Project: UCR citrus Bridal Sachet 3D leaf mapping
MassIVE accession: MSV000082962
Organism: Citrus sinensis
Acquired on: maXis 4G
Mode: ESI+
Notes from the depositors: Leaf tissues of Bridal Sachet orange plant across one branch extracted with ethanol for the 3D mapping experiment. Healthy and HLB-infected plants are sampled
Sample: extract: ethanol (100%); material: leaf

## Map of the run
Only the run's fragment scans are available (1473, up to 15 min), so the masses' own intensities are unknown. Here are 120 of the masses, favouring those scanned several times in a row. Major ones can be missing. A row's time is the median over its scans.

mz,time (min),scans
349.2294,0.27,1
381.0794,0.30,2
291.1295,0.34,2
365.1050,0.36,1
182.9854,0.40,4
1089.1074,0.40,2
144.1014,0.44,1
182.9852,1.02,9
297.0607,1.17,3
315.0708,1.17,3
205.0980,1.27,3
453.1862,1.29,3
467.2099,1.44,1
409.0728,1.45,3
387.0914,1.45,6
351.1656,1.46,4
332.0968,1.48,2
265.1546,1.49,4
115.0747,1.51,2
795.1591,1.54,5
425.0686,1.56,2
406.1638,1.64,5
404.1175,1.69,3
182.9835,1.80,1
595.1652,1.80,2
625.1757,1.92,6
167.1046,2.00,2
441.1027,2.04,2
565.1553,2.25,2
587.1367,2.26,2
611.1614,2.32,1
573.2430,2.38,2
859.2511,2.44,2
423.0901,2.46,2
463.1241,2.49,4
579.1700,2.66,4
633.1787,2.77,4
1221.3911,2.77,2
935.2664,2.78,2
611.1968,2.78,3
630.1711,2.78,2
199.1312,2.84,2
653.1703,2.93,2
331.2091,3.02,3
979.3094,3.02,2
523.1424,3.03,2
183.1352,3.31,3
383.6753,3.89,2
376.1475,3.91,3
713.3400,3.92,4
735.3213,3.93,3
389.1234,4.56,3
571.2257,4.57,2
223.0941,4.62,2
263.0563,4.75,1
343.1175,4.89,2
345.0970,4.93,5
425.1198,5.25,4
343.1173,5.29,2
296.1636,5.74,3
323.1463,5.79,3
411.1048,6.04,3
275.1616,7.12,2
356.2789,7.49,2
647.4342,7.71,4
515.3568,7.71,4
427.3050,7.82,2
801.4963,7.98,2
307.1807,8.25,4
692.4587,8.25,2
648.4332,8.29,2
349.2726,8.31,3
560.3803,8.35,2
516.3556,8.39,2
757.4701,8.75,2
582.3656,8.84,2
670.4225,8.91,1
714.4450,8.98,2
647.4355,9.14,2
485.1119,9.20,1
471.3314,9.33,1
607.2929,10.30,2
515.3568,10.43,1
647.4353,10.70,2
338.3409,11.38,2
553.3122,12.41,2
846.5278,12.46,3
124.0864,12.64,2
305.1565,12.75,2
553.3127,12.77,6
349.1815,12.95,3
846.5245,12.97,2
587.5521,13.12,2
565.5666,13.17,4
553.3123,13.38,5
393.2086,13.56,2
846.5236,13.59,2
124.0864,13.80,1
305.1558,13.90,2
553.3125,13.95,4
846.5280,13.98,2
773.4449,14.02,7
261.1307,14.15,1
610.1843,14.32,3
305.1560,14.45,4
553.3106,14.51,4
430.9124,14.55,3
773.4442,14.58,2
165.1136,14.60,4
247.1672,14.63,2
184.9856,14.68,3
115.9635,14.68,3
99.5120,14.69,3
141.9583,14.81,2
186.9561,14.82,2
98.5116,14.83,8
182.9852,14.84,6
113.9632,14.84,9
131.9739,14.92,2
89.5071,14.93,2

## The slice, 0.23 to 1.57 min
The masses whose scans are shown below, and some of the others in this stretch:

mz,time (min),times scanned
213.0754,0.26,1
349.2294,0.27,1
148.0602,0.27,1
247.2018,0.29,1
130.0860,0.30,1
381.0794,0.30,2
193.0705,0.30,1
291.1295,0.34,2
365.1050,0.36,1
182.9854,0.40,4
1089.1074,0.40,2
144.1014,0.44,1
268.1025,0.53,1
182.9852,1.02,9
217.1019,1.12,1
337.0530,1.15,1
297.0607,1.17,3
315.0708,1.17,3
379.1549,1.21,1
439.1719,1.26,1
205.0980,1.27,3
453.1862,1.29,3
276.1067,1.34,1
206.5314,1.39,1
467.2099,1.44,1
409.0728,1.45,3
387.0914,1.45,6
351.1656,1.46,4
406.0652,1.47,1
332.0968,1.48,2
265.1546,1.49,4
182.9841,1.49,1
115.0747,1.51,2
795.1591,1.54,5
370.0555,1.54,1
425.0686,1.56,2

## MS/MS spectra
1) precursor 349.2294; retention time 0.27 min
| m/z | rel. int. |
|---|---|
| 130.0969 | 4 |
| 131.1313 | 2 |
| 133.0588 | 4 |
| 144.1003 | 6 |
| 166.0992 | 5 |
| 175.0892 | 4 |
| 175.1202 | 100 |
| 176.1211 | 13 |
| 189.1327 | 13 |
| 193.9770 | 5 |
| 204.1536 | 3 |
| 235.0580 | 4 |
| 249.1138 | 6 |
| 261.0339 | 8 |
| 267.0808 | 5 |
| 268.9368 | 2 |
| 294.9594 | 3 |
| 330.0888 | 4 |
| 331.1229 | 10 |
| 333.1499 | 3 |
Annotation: Composition C12H29N8O4+; not identified further. This scan alone may not settle the call. (p = 0.97)

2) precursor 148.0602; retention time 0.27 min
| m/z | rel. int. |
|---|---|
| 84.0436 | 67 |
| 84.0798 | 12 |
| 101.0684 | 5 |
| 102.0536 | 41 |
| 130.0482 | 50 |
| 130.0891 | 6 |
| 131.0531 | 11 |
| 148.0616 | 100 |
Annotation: Precursor loses H2O to 130.0482, CH2O2 to 102.0536, CH2O2 + H2O to 84.0436. Small ions: 102.0536 C4H8NO2+.

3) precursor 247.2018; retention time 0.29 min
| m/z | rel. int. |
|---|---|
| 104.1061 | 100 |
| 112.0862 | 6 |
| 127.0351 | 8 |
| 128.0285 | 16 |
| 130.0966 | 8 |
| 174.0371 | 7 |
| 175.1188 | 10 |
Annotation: Small ions: 104.1061 C5H14NO+. Often a marker: 104.1061 (choline); isomers are possible. Formula candidates: C12H27N2O3+ 0.13.

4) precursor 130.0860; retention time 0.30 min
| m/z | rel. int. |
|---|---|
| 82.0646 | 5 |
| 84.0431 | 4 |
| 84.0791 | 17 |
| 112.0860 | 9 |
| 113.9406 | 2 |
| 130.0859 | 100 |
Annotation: Ion C6H12NO2+, likely [M+H]+ of C6H11NO2; structure open. (p = 0.89).
Chance of each structure for C6H11NO2 [M+H]+:
  N-Methyl-L-proline, CN1CCCC1C(=O)O (26%)
  other (74%)
Peaks:
  m/z 82.0646 C5H8N+ loss of CH4O2
  m/z 84.0431 C4H6NO+ loss of C2H6O
  m/z 84.0791 C5H10N+ loss of CH2O2
  m/z 130.0859 C6H12NO2+ precursor

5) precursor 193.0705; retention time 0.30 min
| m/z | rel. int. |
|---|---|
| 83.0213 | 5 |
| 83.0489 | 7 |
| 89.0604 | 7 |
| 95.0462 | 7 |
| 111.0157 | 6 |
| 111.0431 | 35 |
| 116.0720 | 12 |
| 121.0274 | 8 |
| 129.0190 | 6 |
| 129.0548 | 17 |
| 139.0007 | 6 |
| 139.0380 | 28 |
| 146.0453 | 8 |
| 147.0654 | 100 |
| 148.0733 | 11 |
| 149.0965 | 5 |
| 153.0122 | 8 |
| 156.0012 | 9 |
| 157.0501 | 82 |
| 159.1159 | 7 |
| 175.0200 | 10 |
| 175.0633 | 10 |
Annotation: [M+H]+ of C7H12O6; a weak lead is Quinic acid, O=C(O)C1(O)CC(O)C(O)C(O)C1 or something close to it. (p = 0.68).
Chance of each structure for C7H12O6 [M+H]+:
  Quinic acid, O=C(O)C1(O)CC(O)C(O)C(O)C1 (45%)
  4,5-dihydroxy-6-(hydroxymethyl)oxane-2-carboxylic acid, O=C(O)C1CC(O)C(O)C(CO)O1 (6%)
  1,2,3,4-tetrahydroxycyclohexane-1-carboxylic acid, O=C(O)C1(O)CCC(O)C(O)C1O (4%)
  other (45%)
Peaks:
  m/z 83.0489 C5H7O+ loss of C2H6O5
  m/z 89.0604 C4H9O2+ loss of C3H4O4
  m/z 111.0431 C6H7O2+
  m/z 121.0274 C7H5O2+
  m/z 129.0190 C5H5O4+
  m/z 129.0548 C6H9O3+ loss of CH2O2 + H2O
  m/z 139.0380 C7H7O3+ loss of 3 H2O
  m/z 147.0654 C6H11O4+ loss of CH2O2
  m/z 157.0501 C7H9O4+ loss of 2 H2O

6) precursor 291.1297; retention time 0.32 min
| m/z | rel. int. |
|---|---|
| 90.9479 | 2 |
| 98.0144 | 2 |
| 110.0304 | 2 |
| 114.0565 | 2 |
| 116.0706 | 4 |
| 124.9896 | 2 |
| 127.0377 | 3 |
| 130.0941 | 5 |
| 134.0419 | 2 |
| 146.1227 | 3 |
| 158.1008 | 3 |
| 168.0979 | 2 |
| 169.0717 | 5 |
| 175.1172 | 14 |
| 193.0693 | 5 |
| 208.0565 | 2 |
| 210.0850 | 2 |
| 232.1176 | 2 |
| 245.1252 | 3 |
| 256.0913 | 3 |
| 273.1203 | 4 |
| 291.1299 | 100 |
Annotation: Best ion formula, uncertain: C10H19N4O6+. (p = 0.86).
Peaks:
  m/z 116.0706 C5H10NO2+ loss of C5H9N3O4
  m/z 127.0377 C6H7O3+ loss of C4H12N4O3
  m/z 168.0979 C4H14N3O4+ loss of C6H5NO2
  m/z 175.1172 C6H15N4O2+ loss of C4H4O4
  m/z 193.0693 C7H13O6+ loss of C3H6N4
  m/z 208.0565 C5H10N3O6+ loss of C5H9N
  m/z 210.0850 C9H12N3O3+
  m/z 245.1252 C9H17N4O4+ loss of CH2O2
  m/z 256.0913 C10H14N3O5+ loss of H2O + NH3
  m/z 273.1203 C10H17N4O5+ loss of H2O
  m/z 291.1299 C10H19N4O6+ precursor

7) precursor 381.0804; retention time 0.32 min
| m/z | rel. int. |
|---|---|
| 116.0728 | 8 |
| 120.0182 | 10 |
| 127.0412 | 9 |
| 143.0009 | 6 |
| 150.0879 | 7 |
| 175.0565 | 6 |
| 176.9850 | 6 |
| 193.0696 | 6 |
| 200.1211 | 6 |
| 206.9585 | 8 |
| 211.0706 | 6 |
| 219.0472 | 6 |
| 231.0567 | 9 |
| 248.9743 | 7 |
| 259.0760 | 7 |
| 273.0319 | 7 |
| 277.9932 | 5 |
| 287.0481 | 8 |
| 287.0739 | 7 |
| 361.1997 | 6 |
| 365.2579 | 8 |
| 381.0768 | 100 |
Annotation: Best ion formula, uncertain: C12H22KO11+. Another ion of the same compound would help confirm this.

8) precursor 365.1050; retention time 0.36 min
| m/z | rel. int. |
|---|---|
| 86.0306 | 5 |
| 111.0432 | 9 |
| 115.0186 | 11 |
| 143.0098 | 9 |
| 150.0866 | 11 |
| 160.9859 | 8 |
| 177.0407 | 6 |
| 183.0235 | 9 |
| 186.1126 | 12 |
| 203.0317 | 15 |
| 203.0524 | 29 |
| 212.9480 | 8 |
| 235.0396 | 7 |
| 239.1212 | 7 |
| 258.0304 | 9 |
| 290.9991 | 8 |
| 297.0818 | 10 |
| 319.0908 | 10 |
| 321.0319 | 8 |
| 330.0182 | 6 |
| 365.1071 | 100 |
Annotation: Best ion formula, uncertain: C12H22NaO11+. (p = 0.76).
Peaks:
  m/z 111.0432 C6H7O2+
  m/z 203.0524 C6H12NaO6+ loss of C6H10O5
  m/z 235.0396 C6H12NaO8+ loss of C6H10O3
  m/z 297.0818 C10H17O10+ loss of C2H5NaO
  m/z 365.1071 C12H22NaO11+ precursor

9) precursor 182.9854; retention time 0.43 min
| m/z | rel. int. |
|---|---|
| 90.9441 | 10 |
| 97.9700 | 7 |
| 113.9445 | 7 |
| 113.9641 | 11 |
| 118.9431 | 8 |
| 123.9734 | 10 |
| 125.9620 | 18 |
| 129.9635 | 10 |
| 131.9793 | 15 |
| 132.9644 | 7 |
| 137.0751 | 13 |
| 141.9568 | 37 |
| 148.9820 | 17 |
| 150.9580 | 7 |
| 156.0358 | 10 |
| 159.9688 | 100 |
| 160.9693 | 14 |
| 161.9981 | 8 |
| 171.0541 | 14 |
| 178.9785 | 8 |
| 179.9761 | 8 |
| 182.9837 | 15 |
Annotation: Best ion formula, uncertain: C9H4NaOS+. This scan alone may not settle the call. Much of the strong signal is not assigned to this ion.

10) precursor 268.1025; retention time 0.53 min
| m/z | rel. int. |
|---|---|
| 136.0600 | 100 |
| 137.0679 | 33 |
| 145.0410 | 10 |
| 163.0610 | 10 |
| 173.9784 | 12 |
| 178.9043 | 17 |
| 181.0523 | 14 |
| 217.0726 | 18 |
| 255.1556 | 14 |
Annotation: Precursor loses C5H8O4 to 136.0600. Formula candidates: C9H18NO8+ 0.22.

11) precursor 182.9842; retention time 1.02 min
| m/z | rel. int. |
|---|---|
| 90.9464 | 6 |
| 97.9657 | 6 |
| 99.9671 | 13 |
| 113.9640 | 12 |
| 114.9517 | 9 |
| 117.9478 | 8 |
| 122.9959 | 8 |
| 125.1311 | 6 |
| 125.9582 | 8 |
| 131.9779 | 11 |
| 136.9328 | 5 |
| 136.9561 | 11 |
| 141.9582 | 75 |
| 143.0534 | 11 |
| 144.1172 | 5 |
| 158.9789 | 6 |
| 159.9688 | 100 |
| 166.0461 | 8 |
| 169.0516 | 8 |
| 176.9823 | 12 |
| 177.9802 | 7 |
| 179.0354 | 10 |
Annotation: Likely inorganic or metal-containing ion. This scan alone may not settle the call. (p = 0.78)

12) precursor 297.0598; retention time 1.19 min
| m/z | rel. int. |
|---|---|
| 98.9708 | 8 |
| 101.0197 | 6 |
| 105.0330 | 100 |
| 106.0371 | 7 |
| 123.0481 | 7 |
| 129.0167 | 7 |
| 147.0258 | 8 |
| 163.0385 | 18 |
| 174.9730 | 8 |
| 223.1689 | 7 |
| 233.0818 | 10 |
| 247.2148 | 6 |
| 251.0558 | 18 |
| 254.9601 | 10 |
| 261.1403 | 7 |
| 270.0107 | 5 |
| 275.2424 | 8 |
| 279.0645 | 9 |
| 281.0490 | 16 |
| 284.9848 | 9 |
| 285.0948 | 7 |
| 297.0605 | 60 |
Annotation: Ion C13H13O8+, likely [M+H]+ of C13H12O8; structure open. This scan alone may not settle the call. (p = 0.72).
Chance of each structure for C13H12O8 [M+H]+:
  2-(2-benzoyloxy-2-oxoethyl)-2-hydroxybutanedioic acid, O=C(O)CC(O)(CC(=O)OC(=O)c1ccccc1)C(=O)O (8%)
  2-benzoyloxypropane-1,2,3-tricarboxylic acid, O=C(O)CC(CC(=O)O)(OC(=O)c1ccccc1)C(=O)O (5%)
  other (87%)
Peaks:
  m/z 105.0330 C7H5O+ loss of C6H8O7
  m/z 129.0167 C5H5O4+ loss of C8H8O4
  m/z 163.0385 C9H7O3+ loss of C4H6O5
  m/z 251.0558 C12H11O6+ loss of CH2O2
  m/z 297.0605 C13H13O8+ precursor

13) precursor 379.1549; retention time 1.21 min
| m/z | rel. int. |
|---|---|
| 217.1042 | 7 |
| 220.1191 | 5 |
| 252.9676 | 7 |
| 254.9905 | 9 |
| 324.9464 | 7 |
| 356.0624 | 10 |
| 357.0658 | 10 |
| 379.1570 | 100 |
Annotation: Best ion formula, uncertain: C14H28NaO10+. Another ion of the same compound would help confirm this.

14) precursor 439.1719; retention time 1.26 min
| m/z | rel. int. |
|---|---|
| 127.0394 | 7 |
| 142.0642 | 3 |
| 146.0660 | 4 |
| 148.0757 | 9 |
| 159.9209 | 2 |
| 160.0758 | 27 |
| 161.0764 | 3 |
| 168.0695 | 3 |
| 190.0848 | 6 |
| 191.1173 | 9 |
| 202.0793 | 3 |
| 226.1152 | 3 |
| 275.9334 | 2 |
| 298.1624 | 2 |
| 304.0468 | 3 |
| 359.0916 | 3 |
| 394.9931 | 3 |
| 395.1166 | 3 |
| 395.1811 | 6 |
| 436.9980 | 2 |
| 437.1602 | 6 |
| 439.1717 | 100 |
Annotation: Ion C20H27N2O9+, likely [M+H]+ of C20H26N2O9; structure open. This scan alone may not settle the call. (p = 0.93).
Chance of each structure for C20H26N2O9 [M+H]+:
  CNCCc1c[nH]c2ccc(OC3OC(COC(=O)CC(=O)O)C(O)C(O)C3O)cc12 (in silico) (16%)
  other (84%)
Peaks:
  m/z 127.0394 C6H7O3+
  m/z 142.0642 C10H8N+
  m/z 148.0757 C9H10NO+
  m/z 160.0758 C10H10NO+
  m/z 190.0848 C11H12NO2+
  m/z 191.1173 C11H15N2O+
  m/z 298.1624 C15H24NO5+ loss of C5H3NO4
  m/z 395.1811 C19H27N2O7+ loss of CO2
  m/z 439.1717 C20H27N2O9+ precursor

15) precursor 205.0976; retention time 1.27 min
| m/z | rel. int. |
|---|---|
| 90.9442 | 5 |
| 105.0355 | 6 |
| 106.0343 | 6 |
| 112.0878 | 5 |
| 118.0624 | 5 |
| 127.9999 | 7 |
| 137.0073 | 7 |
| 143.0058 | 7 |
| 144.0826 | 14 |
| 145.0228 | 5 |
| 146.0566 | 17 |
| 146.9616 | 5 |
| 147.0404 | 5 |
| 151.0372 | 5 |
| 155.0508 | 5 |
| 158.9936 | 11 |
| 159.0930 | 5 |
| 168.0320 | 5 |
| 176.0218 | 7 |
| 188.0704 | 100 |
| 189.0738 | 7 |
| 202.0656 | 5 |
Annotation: Ion C11H13N2O2+, likely [M+H]+ of C11H12N2O2; structure open. (p = 0.81).
Chance of each structure for C11H12N2O2 [M+H]+:
  2-(1H-indol-3-ylmethylamino)acetic acid, O=C(O)CNCc1c[nH]c2ccccc12 (12%)
  Tryptophan, NC(Cc1c[nH]c2ccccc12)C(=O)O (5%)
  other (83%)
Peaks:
  m/z 188.0704 C11H10NO2+ loss of NH3

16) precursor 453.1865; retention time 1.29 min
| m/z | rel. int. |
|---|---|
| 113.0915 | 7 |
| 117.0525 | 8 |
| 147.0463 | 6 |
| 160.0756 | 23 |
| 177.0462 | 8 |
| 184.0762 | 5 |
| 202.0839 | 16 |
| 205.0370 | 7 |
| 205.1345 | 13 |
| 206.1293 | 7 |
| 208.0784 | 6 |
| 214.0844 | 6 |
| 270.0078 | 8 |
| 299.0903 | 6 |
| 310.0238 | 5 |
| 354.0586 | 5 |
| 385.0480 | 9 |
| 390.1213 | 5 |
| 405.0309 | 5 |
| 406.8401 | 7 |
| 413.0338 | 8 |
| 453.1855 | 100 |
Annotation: Composition C21H29N2O9+; not identified further. This scan alone may not settle the call.

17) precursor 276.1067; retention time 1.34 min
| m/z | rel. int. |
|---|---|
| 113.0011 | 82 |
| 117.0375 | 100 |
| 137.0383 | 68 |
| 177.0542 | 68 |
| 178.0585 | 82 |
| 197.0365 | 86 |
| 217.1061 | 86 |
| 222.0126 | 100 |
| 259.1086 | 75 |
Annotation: Best ion formula, uncertain: C11H18NO7+. This scan alone may not settle the call.

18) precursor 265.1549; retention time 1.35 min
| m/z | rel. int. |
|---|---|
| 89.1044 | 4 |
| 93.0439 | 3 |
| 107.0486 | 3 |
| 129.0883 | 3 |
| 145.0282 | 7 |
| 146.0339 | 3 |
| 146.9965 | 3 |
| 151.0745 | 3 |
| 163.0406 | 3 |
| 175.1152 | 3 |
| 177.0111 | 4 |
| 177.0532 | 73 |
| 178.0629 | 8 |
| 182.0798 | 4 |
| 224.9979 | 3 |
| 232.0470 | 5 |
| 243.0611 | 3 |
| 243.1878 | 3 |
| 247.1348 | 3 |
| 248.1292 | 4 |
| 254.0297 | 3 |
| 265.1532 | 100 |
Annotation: Best structure, with high confidence: Feruloylputrescine, COc1cc(C=CC(=O)NCCCCN)ccc1O (C14H20N2O3, [M+H]+). (p = 0.93).
Chance of each structure for C14H20N2O3 [M+H]+:
  Feruloylputrescine, COc1cc(C=CC(=O)NCCCCN)ccc1O (93%)
  other (7%)
Peaks:
  m/z 93.0439 C5H5N2+ loss of C9H16O3
  m/z 107.0486 C7H7O+ loss of C7H14N2O2
  m/z 145.0282 C9H5O2+
  m/z 151.0745 C9H11O2+ loss of C5H10N2O
  m/z 177.0532 C10H9O3+ feruloyl acylium
  m/z 182.0798 C9H12NO3+ loss of C5H9N
  m/z 248.1292 C14H18NO3+ loss of NH3
  m/z 265.1532 C14H21N2O3+ precursor

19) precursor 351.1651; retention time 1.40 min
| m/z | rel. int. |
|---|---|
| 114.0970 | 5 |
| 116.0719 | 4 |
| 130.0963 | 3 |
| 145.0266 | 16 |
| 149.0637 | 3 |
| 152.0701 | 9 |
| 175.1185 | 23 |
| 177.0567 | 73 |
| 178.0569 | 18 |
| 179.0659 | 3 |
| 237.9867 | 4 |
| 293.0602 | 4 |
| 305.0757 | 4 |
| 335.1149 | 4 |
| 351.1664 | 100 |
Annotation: Ion C16H23N4O5+, likely [M+H]+ of C16H22N4O5; structure open. (p = 0.97).
Chance of each structure for C16H22N4O5 [M+H]+:
  COc1cc(C=CC(=O)NC(CCCNC(=N)N)C(=O)O)ccc1O (in silico) (20%)
  COc1ccc(C=CC(=O)NC(CCCN=C(N)N)C(=O)O)cc1O (6%)
  other (74%)
Peaks:
  m/z 130.0963 C5H12N3O+
  m/z 152.0701 C8H10NO2+ loss of C8H13N3O3
  m/z 175.1185 C6H15N4O2+ loss of C10H8O3
  m/z 179.0659 C5H11N2O5+ loss of C11H12N2
  m/z 351.1664 C16H23N4O5+ precursor

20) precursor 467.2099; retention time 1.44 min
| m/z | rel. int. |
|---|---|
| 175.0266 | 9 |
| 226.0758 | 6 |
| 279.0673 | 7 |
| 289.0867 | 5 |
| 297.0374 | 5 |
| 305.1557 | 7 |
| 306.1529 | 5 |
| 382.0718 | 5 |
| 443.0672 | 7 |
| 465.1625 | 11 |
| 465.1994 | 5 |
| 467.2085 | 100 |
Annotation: Composition C18H36NaO12+; not identified further. Another ion of the same compound would help confirm this.

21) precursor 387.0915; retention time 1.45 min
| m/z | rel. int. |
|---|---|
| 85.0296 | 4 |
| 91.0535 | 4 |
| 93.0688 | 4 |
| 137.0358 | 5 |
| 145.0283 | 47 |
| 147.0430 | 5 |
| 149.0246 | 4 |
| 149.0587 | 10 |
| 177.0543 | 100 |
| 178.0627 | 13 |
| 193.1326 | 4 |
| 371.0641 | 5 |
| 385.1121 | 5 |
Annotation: Ion C16H19O11+, likely [M+H]+ of C16H18O11; structure open. (p = 0.96).
Peaks:
  m/z 91.0535 C7H7+
  m/z 93.0688 C7H9+
  m/z 145.0283 C9H5O2+
  m/z 147.0430 C9H7O2+
  m/z 149.0587 C9H9O2+
  m/z 177.0543 C10H9O3+

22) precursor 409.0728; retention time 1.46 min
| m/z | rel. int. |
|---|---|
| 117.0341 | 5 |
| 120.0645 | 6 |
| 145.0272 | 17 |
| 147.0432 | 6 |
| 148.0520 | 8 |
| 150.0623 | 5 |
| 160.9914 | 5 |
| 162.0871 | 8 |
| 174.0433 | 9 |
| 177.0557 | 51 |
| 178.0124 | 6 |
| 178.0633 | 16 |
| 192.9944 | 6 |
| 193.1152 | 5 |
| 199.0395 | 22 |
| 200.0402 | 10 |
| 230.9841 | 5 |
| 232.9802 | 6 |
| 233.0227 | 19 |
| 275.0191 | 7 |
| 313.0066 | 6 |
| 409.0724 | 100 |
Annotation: Comes out with scan 21, and the two masses fit one molecule, C16H18O11, as [M+H]+ there and [M+Na]+ here. So this ion is probably C16H18NaO11+.
Peaks:
  m/z 117.0341 C8H5O+
  m/z 145.0272 C9H5O2+
  m/z 147.0432 C9H7O2+
  m/z 199.0395 C12H7O3+
  m/z 275.0191 C13H7O7+
  m/z 409.0724 C16H18NaO11+ precursor

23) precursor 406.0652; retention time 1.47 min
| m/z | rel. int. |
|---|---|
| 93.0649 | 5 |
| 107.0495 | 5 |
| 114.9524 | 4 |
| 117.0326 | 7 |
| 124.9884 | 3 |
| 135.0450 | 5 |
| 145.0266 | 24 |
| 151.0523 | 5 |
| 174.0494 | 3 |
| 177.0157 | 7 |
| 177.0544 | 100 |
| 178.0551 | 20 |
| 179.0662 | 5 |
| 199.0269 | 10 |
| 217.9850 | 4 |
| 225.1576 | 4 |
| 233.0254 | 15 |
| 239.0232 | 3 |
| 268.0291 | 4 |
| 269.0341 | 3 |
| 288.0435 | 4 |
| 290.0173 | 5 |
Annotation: Formula candidates: C13H17N3O10P+ 0.10.

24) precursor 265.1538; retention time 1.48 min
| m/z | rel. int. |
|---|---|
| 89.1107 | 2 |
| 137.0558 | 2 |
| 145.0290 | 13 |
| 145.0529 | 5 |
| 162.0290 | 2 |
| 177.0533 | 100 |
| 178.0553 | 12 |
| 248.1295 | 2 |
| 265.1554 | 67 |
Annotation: Best structure, with high confidence: Feruloylputrescine, COc1cc(C=CC(=O)NCCCCN)ccc1O (C14H20N2O3, [M+H]+). (p = 0.98). Class: Cinnamic acids and derivatives.
Chance of each structure for C14H20N2O3 [M+H]+:
  Feruloylputrescine, COc1cc(C=CC(=O)NCCCCN)ccc1O (98%)
  other (2%)
Peaks:
  m/z 145.0290 C9H5O2+
  m/z 177.0533 C10H9O3+ feruloyl acylium
  m/z 265.1554 C14H21N2O3+ precursor

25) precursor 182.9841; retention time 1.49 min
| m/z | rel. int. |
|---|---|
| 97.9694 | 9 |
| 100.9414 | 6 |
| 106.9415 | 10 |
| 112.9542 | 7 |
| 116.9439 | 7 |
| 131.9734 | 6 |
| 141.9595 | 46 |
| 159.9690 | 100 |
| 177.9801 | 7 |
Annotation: Likely inorganic or metal-containing ion. (p = 0.80)

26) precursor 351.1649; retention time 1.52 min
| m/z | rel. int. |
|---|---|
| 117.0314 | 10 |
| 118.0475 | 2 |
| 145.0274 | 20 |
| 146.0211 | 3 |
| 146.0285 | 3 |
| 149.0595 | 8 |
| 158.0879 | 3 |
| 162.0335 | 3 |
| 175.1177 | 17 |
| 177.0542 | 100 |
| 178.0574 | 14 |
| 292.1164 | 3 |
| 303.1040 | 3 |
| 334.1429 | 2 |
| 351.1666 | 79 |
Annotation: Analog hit: Feruloyl agmatine | COc1cc(C=CC(=O)NCCCCN=C(N)N)ccc1O | [M+H]+ | delta +43.9898 | +CO2. Formula C16H22N4O5, [M+H]+. The formula is firmer than the structure.
Peaks:
  m/z 145.0274 C9H5O2+
  m/z 149.0595 C9H9O2+
  m/z 175.1177 C6H15N4O2+ loss of C10H8O3
  m/z 177.0542 C10H9O3+ loss of C6H14N4O2
  m/z 292.1164 C15H18NO5+ loss of CH5N3
  m/z 351.1666 C16H23N4O5+ precursor

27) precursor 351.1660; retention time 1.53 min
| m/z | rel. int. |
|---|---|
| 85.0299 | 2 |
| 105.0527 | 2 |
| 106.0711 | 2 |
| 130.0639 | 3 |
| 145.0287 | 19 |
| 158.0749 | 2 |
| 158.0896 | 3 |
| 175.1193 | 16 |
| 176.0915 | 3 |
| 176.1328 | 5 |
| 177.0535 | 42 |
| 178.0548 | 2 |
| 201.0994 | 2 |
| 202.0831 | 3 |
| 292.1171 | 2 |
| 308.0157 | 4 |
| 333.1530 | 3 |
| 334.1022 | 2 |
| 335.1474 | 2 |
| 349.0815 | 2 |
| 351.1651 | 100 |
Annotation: Ion C16H23N4O5+, likely [M+H]+ of C16H22N4O5; structure open. (p = 0.95). Class: Carboxylic acids and derivatives.
Chance of each structure for C16H22N4O5 [M+H]+:
  COc1cc(C=CC(=O)NC(CCCNC(=N)N)C(=O)O)ccc1O (in silico) (20%)
  COc1ccc(C=CC(=O)NC(CCCN=C(N)N)C(=O)O)cc1O (6%)
  other (74%)
Peaks:
  m/z 130.0639 C9H8N+
  m/z 145.0287 C9H5O2+
  m/z 175.1193 C6H15N4O2+ loss of C10H8O3
  m/z 176.0915 C7H14NO4+ loss of C9H9N3O
  m/z 177.0535 C10H9O3+ loss of C6H14N4O2
  m/z 292.1171 C15H18NO5+ loss of CH5N3
  m/z 333.1530 C16H21N4O4+ loss of H2O
  m/z 351.1651 C16H23N4O5+ precursor

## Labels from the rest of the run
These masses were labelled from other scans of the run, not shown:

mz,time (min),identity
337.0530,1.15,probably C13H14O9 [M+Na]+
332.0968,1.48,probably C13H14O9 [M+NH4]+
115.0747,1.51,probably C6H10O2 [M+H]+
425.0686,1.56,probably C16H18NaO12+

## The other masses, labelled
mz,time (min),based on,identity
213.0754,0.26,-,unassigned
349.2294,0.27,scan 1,probably C12H29N8O4+
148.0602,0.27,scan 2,unassigned
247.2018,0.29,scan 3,unassigned
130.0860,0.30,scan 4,probably C6H11NO2 [M+H]+
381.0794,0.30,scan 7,tentatively C12H22KO11+
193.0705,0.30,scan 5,"tentatively Quinic acid or an isomer, C7H12O6 [M+H]+"
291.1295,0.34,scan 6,tentatively C10H19N4O6+
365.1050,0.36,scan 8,tentatively C12H22NaO11+
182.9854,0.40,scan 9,tentatively C9H4NaOS+ (the spectrum may be mixed)
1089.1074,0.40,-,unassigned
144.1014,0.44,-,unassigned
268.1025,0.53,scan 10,unassigned
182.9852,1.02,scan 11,probably an inorganic or metal-containing ion
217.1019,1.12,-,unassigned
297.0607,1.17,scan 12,probably C13H12O8 [M+H]+
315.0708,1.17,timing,probably [M+H]+ of the molecule that gives 337.0530 (C13H14O9)
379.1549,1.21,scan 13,tentatively C14H28NaO10+
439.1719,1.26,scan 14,probably C20H26N2O9 [M+H]+
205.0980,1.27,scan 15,probably C11H12N2O2 [M+H]+
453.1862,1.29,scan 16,probably C21H29N2O9+
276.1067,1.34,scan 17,tentatively C11H18NO7+
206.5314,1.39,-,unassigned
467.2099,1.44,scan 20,probably C18H36NaO12+
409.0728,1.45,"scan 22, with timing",probably [M+Na]+ of the molecule that gives 387.0914 (C16H18O11)
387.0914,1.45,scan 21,probably C16H18O11 [M+H]+
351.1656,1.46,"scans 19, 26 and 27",probably C16H22N4O5 [M+H]+
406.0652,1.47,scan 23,unassigned
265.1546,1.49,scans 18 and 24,"Feruloylputrescine, C14H20N2O3 [M+H]+"
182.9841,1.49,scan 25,probably an inorganic or metal-containing ion
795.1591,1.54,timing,probably [2M+Na]+ of the molecule that gives 387.0914 (C16H18O11)
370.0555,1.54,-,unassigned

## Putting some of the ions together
- At 1.15 min, 2 masses probably come from one molecule, C13H14O9: 337.0530 [M+Na]+ and 315.0708 [M+H]+.
- At 1.45 min, 3 masses probably come from one molecule, C16H18O11: 387.0914 [M+H]+, 409.0728 [M+Na]+ and 795.1591 [2M+Na]+.